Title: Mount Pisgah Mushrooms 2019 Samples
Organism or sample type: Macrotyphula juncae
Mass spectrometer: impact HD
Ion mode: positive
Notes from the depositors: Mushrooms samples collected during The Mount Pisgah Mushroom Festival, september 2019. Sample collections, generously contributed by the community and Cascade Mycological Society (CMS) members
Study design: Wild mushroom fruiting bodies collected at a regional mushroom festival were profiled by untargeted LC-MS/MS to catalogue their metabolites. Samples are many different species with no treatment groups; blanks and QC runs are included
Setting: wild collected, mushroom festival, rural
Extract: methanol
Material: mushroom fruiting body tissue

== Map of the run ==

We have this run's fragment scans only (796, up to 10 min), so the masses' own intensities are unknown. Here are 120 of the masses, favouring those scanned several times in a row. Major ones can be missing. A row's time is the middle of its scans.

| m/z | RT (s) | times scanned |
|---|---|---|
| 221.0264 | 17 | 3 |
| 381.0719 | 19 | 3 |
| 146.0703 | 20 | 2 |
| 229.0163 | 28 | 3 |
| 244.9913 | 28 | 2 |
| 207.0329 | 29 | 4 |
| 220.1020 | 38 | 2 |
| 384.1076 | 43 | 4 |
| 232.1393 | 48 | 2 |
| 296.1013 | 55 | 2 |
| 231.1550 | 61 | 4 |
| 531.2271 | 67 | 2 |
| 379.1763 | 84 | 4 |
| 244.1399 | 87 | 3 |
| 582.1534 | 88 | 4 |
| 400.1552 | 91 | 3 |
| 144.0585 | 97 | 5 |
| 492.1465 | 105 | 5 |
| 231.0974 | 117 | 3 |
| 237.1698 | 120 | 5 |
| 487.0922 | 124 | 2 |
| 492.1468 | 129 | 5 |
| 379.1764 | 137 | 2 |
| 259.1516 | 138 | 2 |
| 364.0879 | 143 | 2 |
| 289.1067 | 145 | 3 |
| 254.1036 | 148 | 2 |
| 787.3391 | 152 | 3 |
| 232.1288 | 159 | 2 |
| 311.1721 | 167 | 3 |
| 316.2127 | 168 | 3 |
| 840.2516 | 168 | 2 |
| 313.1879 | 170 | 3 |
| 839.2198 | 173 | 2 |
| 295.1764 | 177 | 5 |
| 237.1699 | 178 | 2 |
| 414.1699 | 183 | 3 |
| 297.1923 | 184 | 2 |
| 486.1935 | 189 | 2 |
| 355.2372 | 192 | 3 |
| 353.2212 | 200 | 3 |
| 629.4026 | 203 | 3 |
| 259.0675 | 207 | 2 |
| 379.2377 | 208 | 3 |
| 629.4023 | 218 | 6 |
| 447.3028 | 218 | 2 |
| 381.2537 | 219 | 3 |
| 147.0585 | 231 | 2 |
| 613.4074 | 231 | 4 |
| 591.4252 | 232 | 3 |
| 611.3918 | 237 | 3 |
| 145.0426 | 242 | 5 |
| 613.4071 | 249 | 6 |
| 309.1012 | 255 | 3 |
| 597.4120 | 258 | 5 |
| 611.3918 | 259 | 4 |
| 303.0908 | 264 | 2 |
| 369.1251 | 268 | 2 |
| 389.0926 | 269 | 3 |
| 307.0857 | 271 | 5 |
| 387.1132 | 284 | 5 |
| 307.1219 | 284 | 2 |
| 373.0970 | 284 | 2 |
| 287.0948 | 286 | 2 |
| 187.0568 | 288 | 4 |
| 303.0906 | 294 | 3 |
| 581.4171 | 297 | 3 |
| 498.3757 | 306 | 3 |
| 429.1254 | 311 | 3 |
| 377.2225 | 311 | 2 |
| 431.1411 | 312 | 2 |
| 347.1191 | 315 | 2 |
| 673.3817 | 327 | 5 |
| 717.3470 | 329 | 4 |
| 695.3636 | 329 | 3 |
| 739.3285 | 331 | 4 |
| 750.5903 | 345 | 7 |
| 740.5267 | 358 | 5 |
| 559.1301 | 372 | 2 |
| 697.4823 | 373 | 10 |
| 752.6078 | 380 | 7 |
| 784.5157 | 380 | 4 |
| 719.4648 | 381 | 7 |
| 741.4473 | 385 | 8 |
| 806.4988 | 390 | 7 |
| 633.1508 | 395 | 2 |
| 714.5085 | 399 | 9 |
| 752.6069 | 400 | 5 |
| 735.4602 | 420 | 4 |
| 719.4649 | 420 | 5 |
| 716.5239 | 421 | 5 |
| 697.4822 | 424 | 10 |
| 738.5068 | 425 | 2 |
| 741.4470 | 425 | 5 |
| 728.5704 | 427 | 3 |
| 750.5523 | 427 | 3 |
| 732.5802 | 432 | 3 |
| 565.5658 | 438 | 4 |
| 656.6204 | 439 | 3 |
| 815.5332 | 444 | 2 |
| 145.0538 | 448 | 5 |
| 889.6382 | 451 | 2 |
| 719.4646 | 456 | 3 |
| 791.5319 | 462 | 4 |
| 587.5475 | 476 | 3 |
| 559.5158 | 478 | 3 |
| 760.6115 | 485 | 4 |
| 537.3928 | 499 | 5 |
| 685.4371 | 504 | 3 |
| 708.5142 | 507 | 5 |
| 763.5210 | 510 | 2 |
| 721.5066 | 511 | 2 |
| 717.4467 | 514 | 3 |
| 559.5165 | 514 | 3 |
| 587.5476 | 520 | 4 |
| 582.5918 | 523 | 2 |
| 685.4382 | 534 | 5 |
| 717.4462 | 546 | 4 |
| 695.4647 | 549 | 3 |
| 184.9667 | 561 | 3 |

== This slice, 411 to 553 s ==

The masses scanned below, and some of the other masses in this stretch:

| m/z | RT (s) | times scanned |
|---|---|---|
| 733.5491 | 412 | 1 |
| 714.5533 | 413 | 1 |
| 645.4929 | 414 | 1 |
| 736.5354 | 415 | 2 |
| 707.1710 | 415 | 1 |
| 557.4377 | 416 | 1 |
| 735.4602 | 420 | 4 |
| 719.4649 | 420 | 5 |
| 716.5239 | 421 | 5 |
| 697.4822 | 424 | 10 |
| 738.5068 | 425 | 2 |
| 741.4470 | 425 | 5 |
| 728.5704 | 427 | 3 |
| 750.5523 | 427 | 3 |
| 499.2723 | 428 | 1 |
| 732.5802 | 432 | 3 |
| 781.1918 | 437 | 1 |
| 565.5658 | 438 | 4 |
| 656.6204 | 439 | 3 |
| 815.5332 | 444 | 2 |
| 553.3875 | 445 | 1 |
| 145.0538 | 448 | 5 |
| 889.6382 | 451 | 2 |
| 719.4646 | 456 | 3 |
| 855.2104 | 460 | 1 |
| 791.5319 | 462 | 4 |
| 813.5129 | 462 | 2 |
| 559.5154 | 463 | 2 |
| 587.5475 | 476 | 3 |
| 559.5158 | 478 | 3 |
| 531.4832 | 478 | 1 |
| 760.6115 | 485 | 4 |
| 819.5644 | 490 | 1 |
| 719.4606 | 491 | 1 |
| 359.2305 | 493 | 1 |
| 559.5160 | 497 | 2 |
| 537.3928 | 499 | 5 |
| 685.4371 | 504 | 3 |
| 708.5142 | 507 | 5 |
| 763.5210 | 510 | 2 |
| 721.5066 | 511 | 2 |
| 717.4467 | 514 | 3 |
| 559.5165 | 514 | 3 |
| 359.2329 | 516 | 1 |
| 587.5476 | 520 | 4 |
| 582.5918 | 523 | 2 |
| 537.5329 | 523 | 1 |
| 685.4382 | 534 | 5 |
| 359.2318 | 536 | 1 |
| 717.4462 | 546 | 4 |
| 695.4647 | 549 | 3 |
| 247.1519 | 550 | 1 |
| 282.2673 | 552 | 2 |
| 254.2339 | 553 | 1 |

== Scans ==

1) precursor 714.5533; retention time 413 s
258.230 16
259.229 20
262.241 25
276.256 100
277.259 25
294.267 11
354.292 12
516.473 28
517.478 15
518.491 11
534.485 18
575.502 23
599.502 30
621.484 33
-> Ion formula probably C40H76NO9+.

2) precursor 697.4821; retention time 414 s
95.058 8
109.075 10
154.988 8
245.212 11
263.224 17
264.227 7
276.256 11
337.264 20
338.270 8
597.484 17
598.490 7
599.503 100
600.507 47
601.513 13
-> Ion C39H70O8P+, likely [M+H]+ of C39H69O8P; structure open. Class: Glycerophospholipids.
Peaks:
599.503: C39H67O4+ (H3PO4 lost)
245.212: C14H29O3+

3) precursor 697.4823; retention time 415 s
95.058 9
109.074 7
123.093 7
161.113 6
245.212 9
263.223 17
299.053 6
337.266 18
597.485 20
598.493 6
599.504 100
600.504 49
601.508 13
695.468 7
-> Ion C39H70O8P+, likely [M+H]+ of C39H69O8P; structure open. Class: Glycerophospholipids.
Peaks:
599.504: C39H67O4+ (H3PO4 lost)
597.485: C39H65O4+
263.223: C14H31O4+
245.212: C14H29O3+

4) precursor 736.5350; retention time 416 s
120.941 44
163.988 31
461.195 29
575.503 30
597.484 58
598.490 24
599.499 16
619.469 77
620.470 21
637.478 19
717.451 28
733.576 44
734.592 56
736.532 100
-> Ion formula probably C40H75NNaO9+. Another ion of the same compound would help confirm this.

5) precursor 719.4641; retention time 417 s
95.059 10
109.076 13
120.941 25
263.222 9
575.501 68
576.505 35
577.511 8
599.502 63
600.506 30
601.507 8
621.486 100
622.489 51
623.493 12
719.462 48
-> Appears at about the same time as scan 2, and the two masses fit one molecule, C39H69O8P, as [M+H]+ there and [M+Na]+ here. That would make the ion C39H69NaO8P+.
Peaks:
719.462: C39H69NaO8P+ precursor
621.486: C39H66NaO4+ (H3PO4 lost)
599.502: C37H68NaO4+
263.222: C14H31O4+

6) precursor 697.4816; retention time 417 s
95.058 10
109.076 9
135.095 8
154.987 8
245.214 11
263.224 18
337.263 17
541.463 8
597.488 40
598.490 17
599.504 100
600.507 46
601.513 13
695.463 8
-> Ion C39H70O8P+, likely [M+H]+ of C39H69O8P; structure open. Class: Glycerophospholipids.
Peaks:
599.504: C39H67O4+ (H3PO4 lost)
597.488: C39H65O4+
541.463: C36H61O3+

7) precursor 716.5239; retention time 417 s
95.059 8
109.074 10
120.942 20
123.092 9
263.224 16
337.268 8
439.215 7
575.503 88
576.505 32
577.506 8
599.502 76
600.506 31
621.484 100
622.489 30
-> Level 3: PE 34:2 | C39H74NO8P | [M+H]+.
Peaks:
621.484: C34H70O7P+ (C5H5NO lost)
575.503: C37H67O4+
263.224: C17H29NO+•

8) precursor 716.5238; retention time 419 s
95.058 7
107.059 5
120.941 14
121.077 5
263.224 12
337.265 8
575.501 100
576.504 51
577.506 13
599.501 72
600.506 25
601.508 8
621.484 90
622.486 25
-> phosphatidylethanolamine; PE 34:2; C39H74NO8P; [M+H]+. Sum composition; the individual chains are not resolved.
Peaks:
621.484: C34H70O7P+ (C5H5NO lost)
575.501: C37H67O4+
263.224: C17H29NO+•

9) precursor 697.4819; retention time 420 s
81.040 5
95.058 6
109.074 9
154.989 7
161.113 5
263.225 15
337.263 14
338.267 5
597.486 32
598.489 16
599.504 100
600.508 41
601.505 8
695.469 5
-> Ion C39H70O8P+, likely [M+H]+ of C39H69O8P; structure open. Class: Glycerophospholipids.
Peaks:
599.504: C39H67O4+ (H3PO4 lost)
597.486: C39H65O4+
154.989: C6H4O3P+

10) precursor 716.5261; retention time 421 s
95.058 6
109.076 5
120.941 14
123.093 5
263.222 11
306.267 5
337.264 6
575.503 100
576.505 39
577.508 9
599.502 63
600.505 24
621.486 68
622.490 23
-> PE 34:2, C39H74NO8P, [M+H]+; phosphatidylethanolamine by its class-specific fragments.
Peaks:
621.486: C34H70O7P+ (C5H5NO lost)
575.503: C37H67O4+
263.222: C14H31O4+

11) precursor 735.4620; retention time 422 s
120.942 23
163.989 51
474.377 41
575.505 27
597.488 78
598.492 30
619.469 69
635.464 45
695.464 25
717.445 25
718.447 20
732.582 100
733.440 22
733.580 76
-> Ion formula probably C39H69NaO9P+. This scan alone may not settle the call.

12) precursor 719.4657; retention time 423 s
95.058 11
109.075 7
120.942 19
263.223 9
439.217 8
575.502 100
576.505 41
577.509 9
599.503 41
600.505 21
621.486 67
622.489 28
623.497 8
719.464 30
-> Appears at about the same time as scan 2, and the two masses fit one molecule, C39H69O8P, as [M+H]+ there and [M+Na]+ here. The ion is then C39H69NaO8P+.

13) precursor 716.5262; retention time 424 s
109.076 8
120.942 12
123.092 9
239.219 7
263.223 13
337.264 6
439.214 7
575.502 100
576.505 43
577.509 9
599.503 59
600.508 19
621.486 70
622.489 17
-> phosphatidylethanolamine; PE 34:2; C39H74NO8P; [M+H]+.
Peaks:
621.486: C34H70O7P+ (C5H5NO lost)
575.502: C37H67O4+
263.223: C17H29NO+•

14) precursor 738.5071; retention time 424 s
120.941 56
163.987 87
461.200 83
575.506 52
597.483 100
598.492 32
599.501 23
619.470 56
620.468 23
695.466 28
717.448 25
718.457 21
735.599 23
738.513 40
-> Elutes with scan 7, and the two masses fit one molecule, C39H74NO8P, as [M+H]+ there and [M+Na]+ here. Likely the lipid PE 34:2 (C39H74NO8P, [M+Na]+). Another ion of the same compound would help confirm this.
Peaks:
738.513: C39H74NNaO8P+ precursor
695.466: C37H69NaO8P+ (C2H5N lost)
599.501: C37H68NaO4+
598.492: C33H70NNaO4P+
597.483: C37H66NaO4+
575.506: C37H67O4+

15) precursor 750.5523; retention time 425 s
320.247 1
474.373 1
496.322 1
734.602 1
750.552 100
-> Ion formula probably C41H77NNaO9+. This scan alone may not settle the call.

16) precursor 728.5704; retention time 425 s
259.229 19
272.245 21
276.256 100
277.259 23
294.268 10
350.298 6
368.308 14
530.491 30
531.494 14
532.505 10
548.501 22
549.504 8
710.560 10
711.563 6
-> Ion formula probably C41H78NO9+. This scan alone may not settle the call. Much of the strong signal is not assigned to this ion.

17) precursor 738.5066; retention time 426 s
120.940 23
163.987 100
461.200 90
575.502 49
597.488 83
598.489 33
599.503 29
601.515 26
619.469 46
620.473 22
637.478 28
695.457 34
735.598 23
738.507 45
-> Appears at about the same time as scan 7, and together they fit one molecule, C39H74NO8P, as [M+H]+ there and [M+Na]+ here. Going by this scan only: PE 36:5, C41H72NO8P, [M+H]+; phosphatidylethanolamine by its class-specific fragments.
Peaks:
738.507: C41H73NO8P+ precursor
619.469: C34H68O7P+
599.503: C39H67O4+
597.488: C39H65O4+
575.502: C37H67O4+

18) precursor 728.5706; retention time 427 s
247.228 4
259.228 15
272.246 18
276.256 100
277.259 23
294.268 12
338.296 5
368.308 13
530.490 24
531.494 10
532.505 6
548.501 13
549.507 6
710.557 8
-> Ion formula probably C41H78NO9+. This scan alone may not settle the call.

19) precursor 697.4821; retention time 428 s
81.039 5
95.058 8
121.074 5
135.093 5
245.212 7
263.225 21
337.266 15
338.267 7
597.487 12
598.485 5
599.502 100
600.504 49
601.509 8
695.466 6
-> Ion C39H70O8P+, likely [M+H]+ of C39H69O8P; structure open. Class: Glycerophospholipids.
Peaks:
599.502: C39H67O4+ (H3PO4 lost)
597.487: C39H65O4+
245.212: C14H29O3+

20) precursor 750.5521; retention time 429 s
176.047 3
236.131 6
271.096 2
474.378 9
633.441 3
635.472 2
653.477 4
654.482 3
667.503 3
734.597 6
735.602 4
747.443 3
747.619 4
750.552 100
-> Ion formula probably C43H76NO9+. This scan alone may not settle the call.

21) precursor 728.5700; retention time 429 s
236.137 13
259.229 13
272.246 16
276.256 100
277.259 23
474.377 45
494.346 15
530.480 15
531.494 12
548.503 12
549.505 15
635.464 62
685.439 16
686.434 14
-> Ion formula probably C41H78NO9+. This scan alone may not settle the call.

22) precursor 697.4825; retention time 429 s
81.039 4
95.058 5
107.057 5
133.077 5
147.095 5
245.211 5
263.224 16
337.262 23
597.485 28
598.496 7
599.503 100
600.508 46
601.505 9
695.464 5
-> Ion C39H70O8P+, likely [M+H]+ of C39H69O8P; structure open. Class: Glycerophospholipids.
Peaks:
599.503: C39H67O4+ (H3PO4 lost)
597.485: C39H65O4+
245.211: C14H29O3+

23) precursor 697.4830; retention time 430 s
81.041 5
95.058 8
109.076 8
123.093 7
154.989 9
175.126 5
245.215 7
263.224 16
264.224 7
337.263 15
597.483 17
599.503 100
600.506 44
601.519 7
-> Ion C39H70O8P+, likely [M+H]+ of C39H69O8P; structure open. Class: Glycerophospholipids.
Peaks:
601.519: C39H69O4+ (HO4P lost)
599.503: C39H67O4+ (H3PO4 lost)
154.989: C6H4O3P+

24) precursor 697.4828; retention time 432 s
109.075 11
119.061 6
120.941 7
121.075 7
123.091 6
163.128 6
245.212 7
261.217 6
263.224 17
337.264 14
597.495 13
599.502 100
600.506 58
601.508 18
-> Ion C39H70O8P+, likely [M+H]+ of C39H69O8P; structure open.

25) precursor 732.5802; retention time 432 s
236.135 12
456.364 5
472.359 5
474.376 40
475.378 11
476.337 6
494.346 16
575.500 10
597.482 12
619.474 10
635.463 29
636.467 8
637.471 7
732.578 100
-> Ion formula probably C42H79NNaO7+. Another ion of the same compound would help confirm this.

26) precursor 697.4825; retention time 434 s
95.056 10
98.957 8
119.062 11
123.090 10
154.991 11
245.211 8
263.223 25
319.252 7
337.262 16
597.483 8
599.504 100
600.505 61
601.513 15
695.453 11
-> Ion C39H70O8P+, likely [M+H]+ of C39H69O8P; structure open. Class: Glycerophospholipids.
Peaks:
599.504: C39H67O4+ (H3PO4 lost)
263.223: C14H31O4+
245.211: C14H29O3+

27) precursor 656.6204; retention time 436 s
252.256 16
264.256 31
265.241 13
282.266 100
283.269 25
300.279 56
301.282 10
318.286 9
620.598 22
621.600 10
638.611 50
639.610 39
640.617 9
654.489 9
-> Ion formula probably C40H82NO5+.

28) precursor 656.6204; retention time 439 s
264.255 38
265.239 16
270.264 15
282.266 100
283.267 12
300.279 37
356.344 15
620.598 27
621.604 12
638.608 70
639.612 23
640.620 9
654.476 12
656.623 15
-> Ion formula probably C40H82NO5+.

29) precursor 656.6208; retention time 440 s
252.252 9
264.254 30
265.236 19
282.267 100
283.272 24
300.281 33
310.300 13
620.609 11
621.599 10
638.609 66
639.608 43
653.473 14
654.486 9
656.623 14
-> Ion formula probably C40H82NO5+. Much of the strong signal is not assigned to this ion.

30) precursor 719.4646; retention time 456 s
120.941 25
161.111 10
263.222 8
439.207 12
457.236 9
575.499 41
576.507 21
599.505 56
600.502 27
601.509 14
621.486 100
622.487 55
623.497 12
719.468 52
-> Losses from the precursor: H3PO4 to 621.486.

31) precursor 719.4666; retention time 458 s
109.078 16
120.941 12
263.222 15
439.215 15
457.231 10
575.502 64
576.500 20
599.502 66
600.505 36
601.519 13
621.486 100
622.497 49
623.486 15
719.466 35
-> Ion C39H69NaO8P+, likely [M+Na]+ of C39H69O8P; structure open. Class: Glycerophospholipids. This scan alone may not settle the call.
Peaks:
621.486: C39H66NaO4+ (H3PO4 lost)
599.502: C37H68NaO4+
457.231: C21H39NaO7P+
263.222: C14H31O4+

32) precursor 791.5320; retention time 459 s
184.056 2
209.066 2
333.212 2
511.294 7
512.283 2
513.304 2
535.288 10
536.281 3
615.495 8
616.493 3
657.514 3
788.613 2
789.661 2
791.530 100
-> Ion formula probably C45H75O11+. Another ion of the same compound would help confirm this.

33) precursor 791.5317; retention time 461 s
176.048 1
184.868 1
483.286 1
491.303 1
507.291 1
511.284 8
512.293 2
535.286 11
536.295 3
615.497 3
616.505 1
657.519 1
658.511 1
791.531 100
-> Ion formula probably C45H75O11+. Another ion of the same compound would help confirm this.

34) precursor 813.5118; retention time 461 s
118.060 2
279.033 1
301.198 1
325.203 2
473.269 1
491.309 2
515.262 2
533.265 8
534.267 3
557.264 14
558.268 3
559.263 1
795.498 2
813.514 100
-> Ion formula probably C45H74NaO11+. This scan alone may not settle the call.

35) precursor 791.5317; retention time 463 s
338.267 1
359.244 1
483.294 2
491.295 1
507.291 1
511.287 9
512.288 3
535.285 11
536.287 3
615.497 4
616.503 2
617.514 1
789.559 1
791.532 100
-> Ion formula probably C45H75O11+. Another ion of the same compound would help confirm this.

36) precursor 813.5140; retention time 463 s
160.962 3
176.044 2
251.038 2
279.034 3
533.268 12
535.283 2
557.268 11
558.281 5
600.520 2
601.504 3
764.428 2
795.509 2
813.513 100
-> Ion formula probably C45H74NaO11+. This scan alone may not settle the call.

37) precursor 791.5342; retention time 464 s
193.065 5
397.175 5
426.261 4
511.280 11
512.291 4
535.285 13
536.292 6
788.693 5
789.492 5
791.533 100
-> Ion formula probably C45H75O11+. Another ion of the same compound would help confirm this.

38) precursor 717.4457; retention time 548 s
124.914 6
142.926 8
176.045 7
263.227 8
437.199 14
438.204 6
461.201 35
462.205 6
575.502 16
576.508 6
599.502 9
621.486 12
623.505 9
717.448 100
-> Ion formula C39H67NaO8P+; adduct and structure open. This scan alone may not settle the call.

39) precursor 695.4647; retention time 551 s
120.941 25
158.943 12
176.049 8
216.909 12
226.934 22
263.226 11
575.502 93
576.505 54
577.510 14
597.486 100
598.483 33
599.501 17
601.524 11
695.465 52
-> Lipid PA 34:2 (C37H69O8P, [M+Na]+); chains and positions are not fixed.
Peaks:
695.465: C37H69NaO8P+ precursor
599.501: C37H68NaO4+ (HO4P lost)
597.486: C37H66NaO4+ (H3PO4 lost)
575.502: C35H68NaO4+

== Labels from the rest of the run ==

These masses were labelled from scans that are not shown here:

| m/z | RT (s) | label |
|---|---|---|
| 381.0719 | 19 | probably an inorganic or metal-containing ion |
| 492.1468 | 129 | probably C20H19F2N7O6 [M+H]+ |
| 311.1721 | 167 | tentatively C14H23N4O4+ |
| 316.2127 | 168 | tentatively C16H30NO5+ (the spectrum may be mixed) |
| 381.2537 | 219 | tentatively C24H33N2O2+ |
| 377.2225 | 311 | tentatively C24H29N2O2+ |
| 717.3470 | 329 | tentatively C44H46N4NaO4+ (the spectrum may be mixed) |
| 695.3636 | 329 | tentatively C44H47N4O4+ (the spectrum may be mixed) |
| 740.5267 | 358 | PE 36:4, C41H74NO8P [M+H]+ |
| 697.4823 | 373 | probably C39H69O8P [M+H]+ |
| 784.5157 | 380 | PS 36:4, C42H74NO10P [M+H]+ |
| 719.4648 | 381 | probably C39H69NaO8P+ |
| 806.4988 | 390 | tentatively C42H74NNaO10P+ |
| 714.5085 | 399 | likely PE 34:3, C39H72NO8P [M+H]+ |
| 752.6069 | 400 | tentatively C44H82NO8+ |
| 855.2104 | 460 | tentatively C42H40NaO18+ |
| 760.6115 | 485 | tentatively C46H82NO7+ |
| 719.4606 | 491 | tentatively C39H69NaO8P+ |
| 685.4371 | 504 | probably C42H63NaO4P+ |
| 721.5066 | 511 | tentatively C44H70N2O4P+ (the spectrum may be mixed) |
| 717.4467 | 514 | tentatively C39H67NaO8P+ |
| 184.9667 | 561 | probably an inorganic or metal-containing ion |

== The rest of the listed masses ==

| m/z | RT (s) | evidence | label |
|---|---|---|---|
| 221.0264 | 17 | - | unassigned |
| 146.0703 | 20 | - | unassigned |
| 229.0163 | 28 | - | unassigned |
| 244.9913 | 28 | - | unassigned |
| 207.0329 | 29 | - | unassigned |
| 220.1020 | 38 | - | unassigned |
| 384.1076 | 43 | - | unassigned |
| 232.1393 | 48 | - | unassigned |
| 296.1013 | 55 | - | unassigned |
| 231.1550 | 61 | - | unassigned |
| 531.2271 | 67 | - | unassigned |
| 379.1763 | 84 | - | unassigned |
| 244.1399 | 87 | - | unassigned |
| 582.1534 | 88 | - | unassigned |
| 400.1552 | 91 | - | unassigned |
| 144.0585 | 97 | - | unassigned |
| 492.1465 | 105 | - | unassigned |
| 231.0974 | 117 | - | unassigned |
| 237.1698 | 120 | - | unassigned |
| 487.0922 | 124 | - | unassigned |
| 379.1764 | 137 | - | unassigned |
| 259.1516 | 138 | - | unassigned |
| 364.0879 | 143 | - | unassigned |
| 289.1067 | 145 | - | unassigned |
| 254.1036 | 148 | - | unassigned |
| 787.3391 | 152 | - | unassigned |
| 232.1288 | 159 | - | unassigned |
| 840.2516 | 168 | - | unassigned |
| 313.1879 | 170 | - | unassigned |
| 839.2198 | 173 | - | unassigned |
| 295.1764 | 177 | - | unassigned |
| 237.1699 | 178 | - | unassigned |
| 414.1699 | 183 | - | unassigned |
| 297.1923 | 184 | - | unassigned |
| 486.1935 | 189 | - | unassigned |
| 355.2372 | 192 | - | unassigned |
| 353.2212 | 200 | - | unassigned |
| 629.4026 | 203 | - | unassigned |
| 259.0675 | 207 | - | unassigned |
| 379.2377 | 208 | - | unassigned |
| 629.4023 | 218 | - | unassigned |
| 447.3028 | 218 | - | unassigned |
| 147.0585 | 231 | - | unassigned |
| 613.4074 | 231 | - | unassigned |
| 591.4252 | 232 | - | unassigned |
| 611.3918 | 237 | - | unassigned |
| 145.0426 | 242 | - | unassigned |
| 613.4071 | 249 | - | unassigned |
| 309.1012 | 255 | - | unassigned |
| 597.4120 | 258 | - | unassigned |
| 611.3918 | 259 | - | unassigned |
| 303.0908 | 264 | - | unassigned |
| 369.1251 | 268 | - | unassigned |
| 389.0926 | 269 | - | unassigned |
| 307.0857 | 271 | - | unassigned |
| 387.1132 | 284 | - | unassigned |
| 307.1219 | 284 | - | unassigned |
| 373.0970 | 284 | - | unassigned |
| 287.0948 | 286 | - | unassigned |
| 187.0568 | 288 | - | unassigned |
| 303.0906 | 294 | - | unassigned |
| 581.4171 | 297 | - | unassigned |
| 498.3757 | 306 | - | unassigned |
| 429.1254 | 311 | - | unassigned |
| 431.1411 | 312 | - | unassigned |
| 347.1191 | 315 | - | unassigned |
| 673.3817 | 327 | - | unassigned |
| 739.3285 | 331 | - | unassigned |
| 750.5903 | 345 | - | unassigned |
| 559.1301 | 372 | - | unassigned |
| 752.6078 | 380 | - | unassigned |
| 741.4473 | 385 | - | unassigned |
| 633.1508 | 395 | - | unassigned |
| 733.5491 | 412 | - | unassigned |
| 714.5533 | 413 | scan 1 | tentatively C40H76NO9+ |
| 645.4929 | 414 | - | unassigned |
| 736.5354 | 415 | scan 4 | tentatively C40H75NNaO9+ |
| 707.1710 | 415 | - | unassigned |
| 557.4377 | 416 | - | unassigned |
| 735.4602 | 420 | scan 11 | tentatively C39H69NaO9P+ |
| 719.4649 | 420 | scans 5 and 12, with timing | probably [M+Na]+ of the molecule that gives 697.4822 (C39H69O8P) |
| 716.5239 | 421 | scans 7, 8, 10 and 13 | PE 34:2, C39H74NO8P [M+H]+ |
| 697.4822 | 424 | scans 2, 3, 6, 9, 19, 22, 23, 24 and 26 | probably C39H69O8P [M+H]+ |
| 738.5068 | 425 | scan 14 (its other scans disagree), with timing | probably [M+Na]+ of the molecule that gives 716.5239 (PE 34:2) |
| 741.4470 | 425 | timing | probably [M+2Na-H]+ of the molecule that gives 697.4822 (C39H69O8P) |
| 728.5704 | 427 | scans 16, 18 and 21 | tentatively C41H78NO9+ (the spectrum may be mixed) |
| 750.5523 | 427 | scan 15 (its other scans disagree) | tentatively C41H77NNaO9+ |
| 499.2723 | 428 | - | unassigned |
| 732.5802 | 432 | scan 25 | tentatively C42H79NNaO7+ |
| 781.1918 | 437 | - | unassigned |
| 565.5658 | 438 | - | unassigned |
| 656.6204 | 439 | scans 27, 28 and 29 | tentatively C40H82NO5+ |
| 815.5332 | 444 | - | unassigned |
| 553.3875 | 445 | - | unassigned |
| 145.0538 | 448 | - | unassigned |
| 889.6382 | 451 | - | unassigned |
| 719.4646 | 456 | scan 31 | probably C39H69O8P [M+Na]+ |
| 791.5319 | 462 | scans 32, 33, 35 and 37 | tentatively C45H75O11+ |
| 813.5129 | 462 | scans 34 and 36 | tentatively C45H74NaO11+ |
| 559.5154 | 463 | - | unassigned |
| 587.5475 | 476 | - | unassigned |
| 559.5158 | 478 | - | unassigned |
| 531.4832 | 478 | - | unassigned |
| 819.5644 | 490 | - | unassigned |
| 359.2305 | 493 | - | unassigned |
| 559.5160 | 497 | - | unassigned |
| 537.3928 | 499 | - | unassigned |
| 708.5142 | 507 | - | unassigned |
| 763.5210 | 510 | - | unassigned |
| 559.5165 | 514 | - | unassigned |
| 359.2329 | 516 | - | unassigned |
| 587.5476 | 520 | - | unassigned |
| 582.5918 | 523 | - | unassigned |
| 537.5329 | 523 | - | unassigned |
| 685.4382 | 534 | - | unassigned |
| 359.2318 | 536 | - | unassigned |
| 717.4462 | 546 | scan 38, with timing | probably C39H67NaO8P+, though it may just be [M+2Na-H]+ of the molecule that gives 695.4647 (PA 34:2) |
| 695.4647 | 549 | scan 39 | PA 34:2, C37H69O8P [M+Na]+ |
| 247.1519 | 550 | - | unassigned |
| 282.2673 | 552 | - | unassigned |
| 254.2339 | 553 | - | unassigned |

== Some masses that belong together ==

- At 421 s, 2 masses probably come from one molecule, PE 34:2 (C39H74NO8P): 716.5239 [M+H]+ and 738.5068 [M+Na]+.
- At 424 s, 3 masses probably come from one molecule, C39H69O8P: 697.4822 [M+H]+, 719.4649 [M+Na]+ and 741.4470 [M+2Na-H]+.